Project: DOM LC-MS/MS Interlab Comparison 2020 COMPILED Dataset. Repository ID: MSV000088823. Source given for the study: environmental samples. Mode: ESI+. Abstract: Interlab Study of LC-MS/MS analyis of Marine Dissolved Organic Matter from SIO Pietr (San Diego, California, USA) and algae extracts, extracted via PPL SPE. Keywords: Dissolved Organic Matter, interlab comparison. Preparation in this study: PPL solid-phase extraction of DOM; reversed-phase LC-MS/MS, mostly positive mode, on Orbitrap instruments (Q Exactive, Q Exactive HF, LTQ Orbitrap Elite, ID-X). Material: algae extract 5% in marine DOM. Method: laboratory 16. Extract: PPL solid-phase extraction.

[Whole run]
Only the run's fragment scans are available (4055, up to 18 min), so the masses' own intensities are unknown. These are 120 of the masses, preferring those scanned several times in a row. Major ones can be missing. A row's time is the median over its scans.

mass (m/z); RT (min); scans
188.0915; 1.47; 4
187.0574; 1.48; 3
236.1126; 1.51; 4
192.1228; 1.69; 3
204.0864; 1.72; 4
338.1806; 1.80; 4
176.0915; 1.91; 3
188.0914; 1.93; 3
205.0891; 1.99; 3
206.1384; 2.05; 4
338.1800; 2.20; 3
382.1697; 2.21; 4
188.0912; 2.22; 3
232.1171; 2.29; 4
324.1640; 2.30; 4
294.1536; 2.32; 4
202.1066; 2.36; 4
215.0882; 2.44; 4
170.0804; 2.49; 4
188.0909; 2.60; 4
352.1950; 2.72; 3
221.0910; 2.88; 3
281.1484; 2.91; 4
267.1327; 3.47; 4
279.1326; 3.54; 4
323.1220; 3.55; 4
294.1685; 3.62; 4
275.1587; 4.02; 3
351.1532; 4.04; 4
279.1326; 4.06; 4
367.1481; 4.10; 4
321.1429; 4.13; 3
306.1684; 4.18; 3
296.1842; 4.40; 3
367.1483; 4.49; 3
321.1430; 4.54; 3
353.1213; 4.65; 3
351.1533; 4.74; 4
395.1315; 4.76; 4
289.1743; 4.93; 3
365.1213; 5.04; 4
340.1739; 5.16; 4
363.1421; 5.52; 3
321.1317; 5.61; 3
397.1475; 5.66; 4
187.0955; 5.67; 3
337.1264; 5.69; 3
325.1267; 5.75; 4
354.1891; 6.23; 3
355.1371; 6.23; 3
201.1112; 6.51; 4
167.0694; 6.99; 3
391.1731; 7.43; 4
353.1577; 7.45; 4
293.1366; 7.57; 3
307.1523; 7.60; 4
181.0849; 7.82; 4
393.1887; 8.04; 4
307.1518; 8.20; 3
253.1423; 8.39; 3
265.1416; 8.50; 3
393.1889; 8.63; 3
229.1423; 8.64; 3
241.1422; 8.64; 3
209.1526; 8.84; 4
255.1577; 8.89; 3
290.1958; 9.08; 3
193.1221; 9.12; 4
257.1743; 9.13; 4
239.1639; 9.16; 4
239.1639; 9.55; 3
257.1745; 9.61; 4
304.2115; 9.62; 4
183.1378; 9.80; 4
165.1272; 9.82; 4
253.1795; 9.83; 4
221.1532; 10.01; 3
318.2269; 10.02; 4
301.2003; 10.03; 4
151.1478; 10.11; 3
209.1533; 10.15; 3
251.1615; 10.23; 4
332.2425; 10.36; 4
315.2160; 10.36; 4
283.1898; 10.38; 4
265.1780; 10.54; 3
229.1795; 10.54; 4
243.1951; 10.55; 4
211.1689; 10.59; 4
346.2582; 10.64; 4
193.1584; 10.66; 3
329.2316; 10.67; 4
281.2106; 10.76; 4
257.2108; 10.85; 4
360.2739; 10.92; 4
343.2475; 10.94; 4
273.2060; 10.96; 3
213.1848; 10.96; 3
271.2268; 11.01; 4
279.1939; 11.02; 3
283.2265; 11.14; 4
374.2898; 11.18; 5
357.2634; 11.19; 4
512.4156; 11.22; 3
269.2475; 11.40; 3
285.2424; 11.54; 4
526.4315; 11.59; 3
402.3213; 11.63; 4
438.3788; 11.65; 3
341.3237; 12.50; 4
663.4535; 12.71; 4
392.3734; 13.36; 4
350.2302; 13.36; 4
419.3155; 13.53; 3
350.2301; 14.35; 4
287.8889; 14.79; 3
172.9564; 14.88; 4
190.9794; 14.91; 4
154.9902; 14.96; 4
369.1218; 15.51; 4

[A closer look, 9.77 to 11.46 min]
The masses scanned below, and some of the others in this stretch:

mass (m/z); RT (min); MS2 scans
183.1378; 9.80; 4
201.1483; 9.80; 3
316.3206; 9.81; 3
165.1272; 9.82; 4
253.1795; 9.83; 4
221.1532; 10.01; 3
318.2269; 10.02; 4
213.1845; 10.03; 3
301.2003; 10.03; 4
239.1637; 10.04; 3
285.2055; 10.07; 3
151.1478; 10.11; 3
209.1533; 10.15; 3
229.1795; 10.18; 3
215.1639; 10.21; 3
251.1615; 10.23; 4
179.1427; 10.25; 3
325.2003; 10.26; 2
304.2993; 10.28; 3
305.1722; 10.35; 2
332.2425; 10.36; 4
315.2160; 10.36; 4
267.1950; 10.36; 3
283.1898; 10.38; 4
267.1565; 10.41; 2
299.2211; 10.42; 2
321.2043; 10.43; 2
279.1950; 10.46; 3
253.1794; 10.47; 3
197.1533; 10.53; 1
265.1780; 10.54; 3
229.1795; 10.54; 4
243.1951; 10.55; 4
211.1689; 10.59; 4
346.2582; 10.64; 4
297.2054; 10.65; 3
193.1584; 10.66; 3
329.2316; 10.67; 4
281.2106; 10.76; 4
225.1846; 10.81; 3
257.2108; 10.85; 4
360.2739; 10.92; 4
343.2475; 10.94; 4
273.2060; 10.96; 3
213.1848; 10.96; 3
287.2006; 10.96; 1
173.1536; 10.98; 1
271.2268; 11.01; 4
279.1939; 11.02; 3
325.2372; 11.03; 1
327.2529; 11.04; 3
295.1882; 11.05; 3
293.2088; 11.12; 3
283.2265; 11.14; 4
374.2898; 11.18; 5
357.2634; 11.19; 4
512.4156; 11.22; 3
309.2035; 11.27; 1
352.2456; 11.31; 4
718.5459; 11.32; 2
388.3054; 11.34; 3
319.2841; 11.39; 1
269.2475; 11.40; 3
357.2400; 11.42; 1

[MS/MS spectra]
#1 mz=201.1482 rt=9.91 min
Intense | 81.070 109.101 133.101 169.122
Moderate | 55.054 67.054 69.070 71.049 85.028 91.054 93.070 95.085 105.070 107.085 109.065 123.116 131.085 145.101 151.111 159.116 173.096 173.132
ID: Mass differences fit CH4O to 169.122. Peaks explained: 169.122 C10H17O2+, 133.101 C10H13+, 109.101 C8H13+, 81.070 C6H9+. C11H21O3+; most likely C11H20O3 as [M+H]+. No structure assigned.

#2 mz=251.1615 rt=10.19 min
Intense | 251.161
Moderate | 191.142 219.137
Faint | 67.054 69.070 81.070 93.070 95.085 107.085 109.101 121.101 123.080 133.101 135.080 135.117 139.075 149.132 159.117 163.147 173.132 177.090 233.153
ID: Assigned ions: 191.142 C13H19O+, 173.132 C13H17+, 135.117 C10H15+, 121.101 C9H13+, 107.085 C8H11+, 95.085 C7H11+. Ion formula probably C13H24NaO3+.

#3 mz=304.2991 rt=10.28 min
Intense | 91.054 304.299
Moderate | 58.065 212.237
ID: Fragments: 212.237 C14H30N+, 91.054 C7H7+. Likely Benzododecinium, CCCCCCCCCCCC[N+](C)(C)Cc1ccccc1 or a close isomer (C21H38N, [M]+). Class: Benzene and substituted derivatives.

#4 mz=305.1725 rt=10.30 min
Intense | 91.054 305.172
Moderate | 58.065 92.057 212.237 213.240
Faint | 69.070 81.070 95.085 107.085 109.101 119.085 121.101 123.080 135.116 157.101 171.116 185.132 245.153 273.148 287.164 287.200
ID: Fragments: 245.153 C16H21O2+, 119.085 C9H11+, 109.101 C8H13+, 95.085 C7H11+, 91.054 C7H7+, 69.070 C5H9+. C16H26NaO4+; most likely C16H26O4 as [M+Na]+. No structure assigned.

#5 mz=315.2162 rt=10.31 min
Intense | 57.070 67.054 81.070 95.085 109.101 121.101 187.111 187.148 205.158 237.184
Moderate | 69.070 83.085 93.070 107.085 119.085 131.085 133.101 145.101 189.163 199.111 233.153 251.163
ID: C17H31O5+; most likely C17H30O5 as [M+H]+. No structure assigned.

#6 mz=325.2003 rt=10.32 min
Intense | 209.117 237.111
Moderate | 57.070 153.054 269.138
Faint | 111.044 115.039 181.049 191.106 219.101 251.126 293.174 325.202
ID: Mass differences fit C4H8 to 269.138. Assigned product ions: 293.174 C17H25O4+, 269.138 C14H21O5+, 237.111 C13H17O4+, 209.117 C12H17O3+, 153.054 C8H9O3+, 57.070 C4H9+. C18H29O5+; most likely C18H28O5 as [M+H]+. No structure assigned.

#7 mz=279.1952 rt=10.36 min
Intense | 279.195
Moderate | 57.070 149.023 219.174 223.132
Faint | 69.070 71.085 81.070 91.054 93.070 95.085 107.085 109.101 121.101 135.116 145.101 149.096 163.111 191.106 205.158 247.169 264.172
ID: Mass differences fit CH4O to 247.169, C4H8 to 223.132, C2H4O2 to 219.174. Peaks explained: 223.132 C13H19O3+, 219.174 C15H23O+, 191.106 C12H15O2+, 95.085 C7H11+, 69.070 C5H9+, 57.070 C4H9+. The ion is C17H27O3+.

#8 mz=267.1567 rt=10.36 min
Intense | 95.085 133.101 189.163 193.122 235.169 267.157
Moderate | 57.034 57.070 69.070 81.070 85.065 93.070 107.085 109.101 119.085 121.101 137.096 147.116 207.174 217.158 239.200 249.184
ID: C13H24NaO4+; most likely C13H24O4 as [M+Na]+. No structure assigned. This ion alone may not settle the call.

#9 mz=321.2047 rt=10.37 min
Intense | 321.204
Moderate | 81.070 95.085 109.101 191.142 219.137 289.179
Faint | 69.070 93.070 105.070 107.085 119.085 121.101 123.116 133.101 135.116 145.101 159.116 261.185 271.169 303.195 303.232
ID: Mass differences fit H2O to 303.195, CH4O to 289.179, C2H4O2 to 261.185. A weak lead: FA 16:2;O2 methyl ester, C17H30O4, [M+Na]+. This ion alone may not settle the call.

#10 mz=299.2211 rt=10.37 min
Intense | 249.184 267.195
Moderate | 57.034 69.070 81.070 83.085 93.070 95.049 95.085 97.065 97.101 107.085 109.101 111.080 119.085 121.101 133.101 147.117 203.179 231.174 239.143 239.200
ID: Elutes with scan 9, and the two masses fit one molecule, C17H30O4, as [M+Na]+ there and [M+H]+ here. So this ion is probably C17H31O4+.

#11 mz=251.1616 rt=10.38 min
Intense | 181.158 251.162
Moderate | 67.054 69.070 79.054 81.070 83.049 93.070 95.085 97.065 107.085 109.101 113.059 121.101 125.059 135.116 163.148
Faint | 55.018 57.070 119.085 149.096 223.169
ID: Fragment formulas: 181.158 C12H21O+, 121.101 C9H13+, 107.085 C8H11+, 95.085 C7H11+, 93.070 C7H9+, 81.070 C6H9+. Ion formula probably C13H24NaO3+.

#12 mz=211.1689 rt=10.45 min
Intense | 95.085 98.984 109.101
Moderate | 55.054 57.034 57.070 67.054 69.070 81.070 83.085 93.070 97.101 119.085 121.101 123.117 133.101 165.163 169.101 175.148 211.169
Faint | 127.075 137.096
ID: Mass differences fit 2 H2O to 175.148, CH2O2 to 165.163. Fragment formulas: 109.101 C8H13+, 95.085 C7H11+, 81.070 C6H9+. The ion is C13H23O2+.

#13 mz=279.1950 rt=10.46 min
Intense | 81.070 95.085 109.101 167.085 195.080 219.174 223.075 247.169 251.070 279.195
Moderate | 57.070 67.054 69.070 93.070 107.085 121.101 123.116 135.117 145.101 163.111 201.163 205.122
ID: Mass differences fit CH4O to 247.169, C2H4O2 to 219.174. Assigned product ions: 247.169 C16H23O2+, 219.174 C15H23O+, 121.101 C9H13+, 109.101 C8H13+, 95.085 C7H11+, 81.070 C6H9+. The ion is C17H27O3+.
Candidates for C17H26O3 [M+H]+, with the chance of each:
COC(=O)CC1=C(C)C(=O)CC2C(C)(C)CCCC12C: 10%
other: 90%

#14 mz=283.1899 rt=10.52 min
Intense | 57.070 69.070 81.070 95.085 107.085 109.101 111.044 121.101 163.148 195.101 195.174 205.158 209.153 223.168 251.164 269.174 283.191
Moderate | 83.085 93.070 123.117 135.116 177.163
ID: This mass peaks at the same time as that of scan 4, and the two masses fit one molecule, C16H26O4, as [M+Na]+ there and [M+H]+ here. That would make the ion C16H27O4+.

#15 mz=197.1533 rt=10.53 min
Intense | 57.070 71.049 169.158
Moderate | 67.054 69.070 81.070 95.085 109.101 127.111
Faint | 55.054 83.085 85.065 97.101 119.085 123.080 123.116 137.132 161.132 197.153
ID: Mass differences fit CO to 169.158. Peaks explained: 169.158 C11H21O+, 95.085 C7H11+, 71.049 C4H7O+, 57.070 C4H9+. Tentatively 5-oxododecanoic Acid, CCCCCCCC(=O)CCCC(=O)O or a related isomer (C12H22O3, [M+H-H2O]+).
Candidates for C12H22O3 [M+H-H2O]+, with the chance of each:
5-oxododecanoic Acid, CCCCCCCC(=O)CCCC(=O)O: 36%
4-keto lauric acid, CCCCCCCCC(=O)CCC(=O)O: 3%
other: 61%

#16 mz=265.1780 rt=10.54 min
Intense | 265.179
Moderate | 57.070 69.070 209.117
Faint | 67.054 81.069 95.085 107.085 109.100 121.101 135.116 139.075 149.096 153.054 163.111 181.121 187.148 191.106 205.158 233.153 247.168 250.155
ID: Fragment formulas: 209.117 C12H17O3+, 153.054 C8H9O3+, 69.070 C5H9+, 57.070 C4H9+. C16H25O3+; most likely C16H24O3 as [M+H]+. No structure assigned.

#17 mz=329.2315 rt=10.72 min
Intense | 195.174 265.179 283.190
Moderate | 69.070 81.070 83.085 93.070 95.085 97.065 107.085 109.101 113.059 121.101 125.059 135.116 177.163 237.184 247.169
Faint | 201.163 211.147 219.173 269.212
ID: Mass differences fit C2H6O to 283.190. Fragment formulas: 283.190 C16H27O4+, 265.179 C16H25O3+, 195.174 C13H23O+. C18H33O5+; most likely C18H32O5 as [M+H]+. No structure assigned.

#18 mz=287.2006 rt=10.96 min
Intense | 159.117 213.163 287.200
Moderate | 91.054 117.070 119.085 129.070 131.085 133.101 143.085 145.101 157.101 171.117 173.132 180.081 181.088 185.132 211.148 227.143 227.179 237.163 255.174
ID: Fragment formulas: 255.174 C18H23O+, 213.163 C16H21+, 159.117 C12H15+. The ion is C19H27O2+.

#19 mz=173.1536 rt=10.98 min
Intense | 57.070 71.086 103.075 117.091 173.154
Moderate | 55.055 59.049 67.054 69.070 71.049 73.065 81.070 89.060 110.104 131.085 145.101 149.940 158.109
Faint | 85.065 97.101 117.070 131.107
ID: C10H21O2+; most likely C10H20O2 as [M+H]+. No structure assigned.

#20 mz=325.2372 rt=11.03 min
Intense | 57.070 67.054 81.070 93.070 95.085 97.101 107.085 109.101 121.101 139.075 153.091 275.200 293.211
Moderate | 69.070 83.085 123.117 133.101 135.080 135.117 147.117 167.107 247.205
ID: Assigned ions: 293.211 C18H29O3+, 275.200 C18H27O2+. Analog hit: FA 18:2;O3 | [M+H-H2O]+ | delta +14.0157 | +CH2. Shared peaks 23, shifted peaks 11. That gives C19H33O4+. The scaffold is a hypothesis.

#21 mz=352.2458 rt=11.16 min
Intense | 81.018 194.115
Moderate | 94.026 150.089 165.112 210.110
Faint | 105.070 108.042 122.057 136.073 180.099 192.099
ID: Fragments: 194.115 C9H17NNaO2+, 165.112 C7H17O4+, 94.026 C3H5NNaO+. C18H35NNaO4+; most likely C18H35NO4 as [M+Na]+. No structure assigned.
Candidates for C18H35NO4 [M+Na]+, with the chance of each:
CCCCCCCCC1OOC(CCCCCCCC(N)=O)O1 (in silico): 19%
other: 81%

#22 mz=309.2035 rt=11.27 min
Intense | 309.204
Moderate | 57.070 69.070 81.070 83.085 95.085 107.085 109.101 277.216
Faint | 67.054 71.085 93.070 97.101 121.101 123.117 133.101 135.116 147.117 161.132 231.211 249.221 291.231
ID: Ion formula probably C18H29O4+. A better scan would help confirm this.

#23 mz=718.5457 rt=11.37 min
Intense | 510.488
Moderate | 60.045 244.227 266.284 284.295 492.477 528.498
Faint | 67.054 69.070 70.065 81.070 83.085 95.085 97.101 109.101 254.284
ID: Assigned ions: 528.498 C32H66NO4+, 510.488 C32H64NO3+, 284.295 C18H38NO+, 266.284 C18H36N+. C39H76NO10+; most likely C39H75NO10 as [M+H]+. No structure assigned. Class: Sphingolipids.
Candidates for C39H75NO10 [M+H]+, with the chance of each:
CCCCCCCCCCCCCCCC(O)C(COC1OC(C(=O)OC)C(O)C(O)C1O)NC(=O)C(O)CCCCCCCCCCCC: 16%
other: 84%

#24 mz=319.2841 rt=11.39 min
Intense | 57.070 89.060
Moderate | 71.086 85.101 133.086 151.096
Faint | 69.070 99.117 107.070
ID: Fragment formulas: 151.096 C6H15O4+, 71.086 C5H11+, 57.070 C4H9+. Putatively Triethylene Glycol Monododecyl Ether (C18H38O4, [M+H]+): CCCCCCCCCCCCOCCOCCOCCO The spectrum does not place double bonds or branches.

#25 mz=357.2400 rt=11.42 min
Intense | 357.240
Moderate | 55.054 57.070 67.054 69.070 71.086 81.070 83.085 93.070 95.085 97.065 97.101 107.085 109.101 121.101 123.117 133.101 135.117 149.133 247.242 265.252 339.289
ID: Comes out with scan 24, and together they fit one molecule, C18H38O4, as [M+H]+ there and [M+K]+ here. Tentatively Triethylene Glycol Monododecyl Ether, CCCCCCCCCCCCOCCOCCOCCO or a related isomer (C18H38O4, [M+K]+). Class: Organooxygen compounds. This ion alone may not settle the call.

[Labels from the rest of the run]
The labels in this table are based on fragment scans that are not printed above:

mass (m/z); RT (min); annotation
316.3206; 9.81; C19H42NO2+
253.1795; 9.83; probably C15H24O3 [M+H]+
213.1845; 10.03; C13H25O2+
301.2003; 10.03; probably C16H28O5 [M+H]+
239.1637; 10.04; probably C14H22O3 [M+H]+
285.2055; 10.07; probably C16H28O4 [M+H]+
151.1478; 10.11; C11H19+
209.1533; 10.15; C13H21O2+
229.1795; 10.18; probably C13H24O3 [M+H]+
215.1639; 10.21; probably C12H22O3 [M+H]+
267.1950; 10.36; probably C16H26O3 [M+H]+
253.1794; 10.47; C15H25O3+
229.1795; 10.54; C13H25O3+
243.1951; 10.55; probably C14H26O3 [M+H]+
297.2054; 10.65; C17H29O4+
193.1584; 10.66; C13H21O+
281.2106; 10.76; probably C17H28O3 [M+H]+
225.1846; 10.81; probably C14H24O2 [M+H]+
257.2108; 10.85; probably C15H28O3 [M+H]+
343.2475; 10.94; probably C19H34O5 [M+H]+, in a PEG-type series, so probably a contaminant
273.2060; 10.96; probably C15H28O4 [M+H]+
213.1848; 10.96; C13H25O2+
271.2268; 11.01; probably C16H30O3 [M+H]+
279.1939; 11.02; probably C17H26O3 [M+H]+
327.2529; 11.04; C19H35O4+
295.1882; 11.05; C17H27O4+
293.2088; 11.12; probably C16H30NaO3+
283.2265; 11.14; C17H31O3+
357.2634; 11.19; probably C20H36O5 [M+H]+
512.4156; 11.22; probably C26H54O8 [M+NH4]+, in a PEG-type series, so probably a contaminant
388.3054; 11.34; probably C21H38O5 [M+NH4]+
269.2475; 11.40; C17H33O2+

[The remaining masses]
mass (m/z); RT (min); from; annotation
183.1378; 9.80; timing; probably [M+H-H2O]+ of the molecule that gives 201.1483 (C11H20O3)
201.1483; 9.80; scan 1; probably C11H20O3 [M+H]+
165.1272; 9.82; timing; probably [M+H-2H2O]+ of the molecule that gives 201.1483 (C11H20O3)
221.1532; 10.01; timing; probably [M+H-H2O]+ of the molecule that gives 239.1637 (C14H22O3)
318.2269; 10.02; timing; probably [M+NH4]+ of the molecule that gives 301.2003 (C16H28O5)
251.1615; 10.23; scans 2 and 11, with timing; probably [M+Na]+ of the molecule that gives 229.1795 (C13H24O3)
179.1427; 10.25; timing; probably [M+H-2H2O]+ of the molecule that gives 215.1639 (C12H22O3)
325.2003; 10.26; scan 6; probably C18H28O5 [M+H]+
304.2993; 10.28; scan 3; likely Benzododecinium or an isomer, C21H38N [M]+, usually a lab contaminant
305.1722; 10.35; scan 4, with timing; probably [M+Na]+ of the molecule that gives 283.1898 (C16H26O4)
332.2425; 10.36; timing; probably [M+NH4]+ of the molecule that gives 315.2160 (C17H30O5)
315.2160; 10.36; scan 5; probably C17H30O5 [M+H]+
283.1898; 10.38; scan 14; probably C16H26O4 [M+H]+
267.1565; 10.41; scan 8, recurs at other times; probably C13H24O4 [M+Na]+ (perhaps background, or a peak's tail)
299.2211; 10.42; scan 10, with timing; probably [M+H]+ of the molecule that gives 321.2043 (tentatively FA 16:2;O2 methyl ester)
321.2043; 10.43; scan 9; tentatively FA 16:2;O2 methyl ester, C17H30O4 [M+Na]+
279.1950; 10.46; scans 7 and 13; C17H27O3+
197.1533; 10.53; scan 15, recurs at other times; tentatively 5-oxododecanoic Acid or an isomer, C12H22O3 [M+H-H2O]+ (perhaps background, or a peak's tail)
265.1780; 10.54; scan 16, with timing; probably C16H24O3 [M+H]+, though it may just be [M+Na]+ of the molecule that gives 243.1951 (C14H26O3)
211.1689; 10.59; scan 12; C13H23O2+, in a PEG-type series, so probably a contaminant
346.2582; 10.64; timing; probably [M+NH4]+ of the molecule that gives 329.2316 (C18H32O5)
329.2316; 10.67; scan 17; probably C18H32O5 [M+H]+
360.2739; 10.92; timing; probably [M+NH4]+ of the molecule that gives 343.2475 (C19H34O5), in a PEG-type series, so probably a contaminant
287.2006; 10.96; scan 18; C19H27O2+
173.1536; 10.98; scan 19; probably C10H20O2 [M+H]+
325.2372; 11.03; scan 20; C19H33O4+
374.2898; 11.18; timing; probably [M+NH4]+ of the molecule that gives 357.2634 (C20H36O5)
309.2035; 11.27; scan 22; tentatively C18H29O4+
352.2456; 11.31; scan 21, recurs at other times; probably C18H35NO4 [M+Na]+ (perhaps background, or a peak's tail)
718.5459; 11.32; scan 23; probably C39H75NO10 [M+H]+
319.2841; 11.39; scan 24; putatively Triethylene Glycol Monododecyl Ether or an isomer, C18H38O4 [M+H]+, usually a lab contaminant
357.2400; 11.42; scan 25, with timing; probably [M+K]+ of the molecule that gives 319.2841 (putatively Triethylene Glycol Monododecyl Ether or an isomer), usually a lab contaminant

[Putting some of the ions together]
- At 9.80 min, 3 masses probably come from one molecule, C11H20O3: 201.1483 [M+H]+, 183.1378 [M+H-H2O]+ and 165.1272 [M+H-2H2O]+.
- At 10.03 min, 2 masses probably come from one molecule, C16H28O5: 301.2003 [M+H]+ and 318.2269 [M+NH4]+.
- At 10.04 min, 2 masses probably come from one molecule, C14H22O3: 239.1637 [M+H]+ and 221.1532 [M+H-H2O]+.
- At 10.18 min, 2 masses probably come from one molecule, C13H24O3: 229.1795 [M+H]+ and 251.1615 [M+Na]+.
- At 10.21 min, 2 masses probably come from one molecule, C12H22O3: 215.1639 [M+H]+ and 179.1427 [M+H-2H2O]+.
- At 10.36 min, 2 masses probably come from one molecule, C17H30O5: 315.2160 [M+H]+ and 332.2425 [M+NH4]+.
- At 10.38 min, 2 masses probably come from one molecule, C16H26O4: 283.1898 [M+H]+ and 305.1722 [M+Na]+.
- At 10.43 min, 2 masses probably come from one molecule, tentatively FA 16:2;O2 methyl ester (C17H30O4): 321.2043 [M+Na]+ and 299.2211 [M+H]+.
- At 10.67 min, 2 masses probably come from one molecule, C18H32O5: 329.2316 [M+H]+ and 346.2582 [M+NH4]+.
- At 10.94 min, 2 masses probably come from one molecule, C19H34O5, in a PEG-type series, so probably a contaminant: 343.2475 [M+H]+ and 360.2739 [M+NH4]+.
- At 11.19 min, 2 masses probably come from one molecule, C20H36O5: 357.2634 [M+H]+ and 374.2898 [M+NH4]+.
- At 11.39 min, 2 masses probably come from one molecule, putatively Triethylene Glycol Monododecyl Ether or an isomer (C18H38O4), usually a lab contaminant: 319.2841 [M+H]+ and 357.2400 [M+K]+.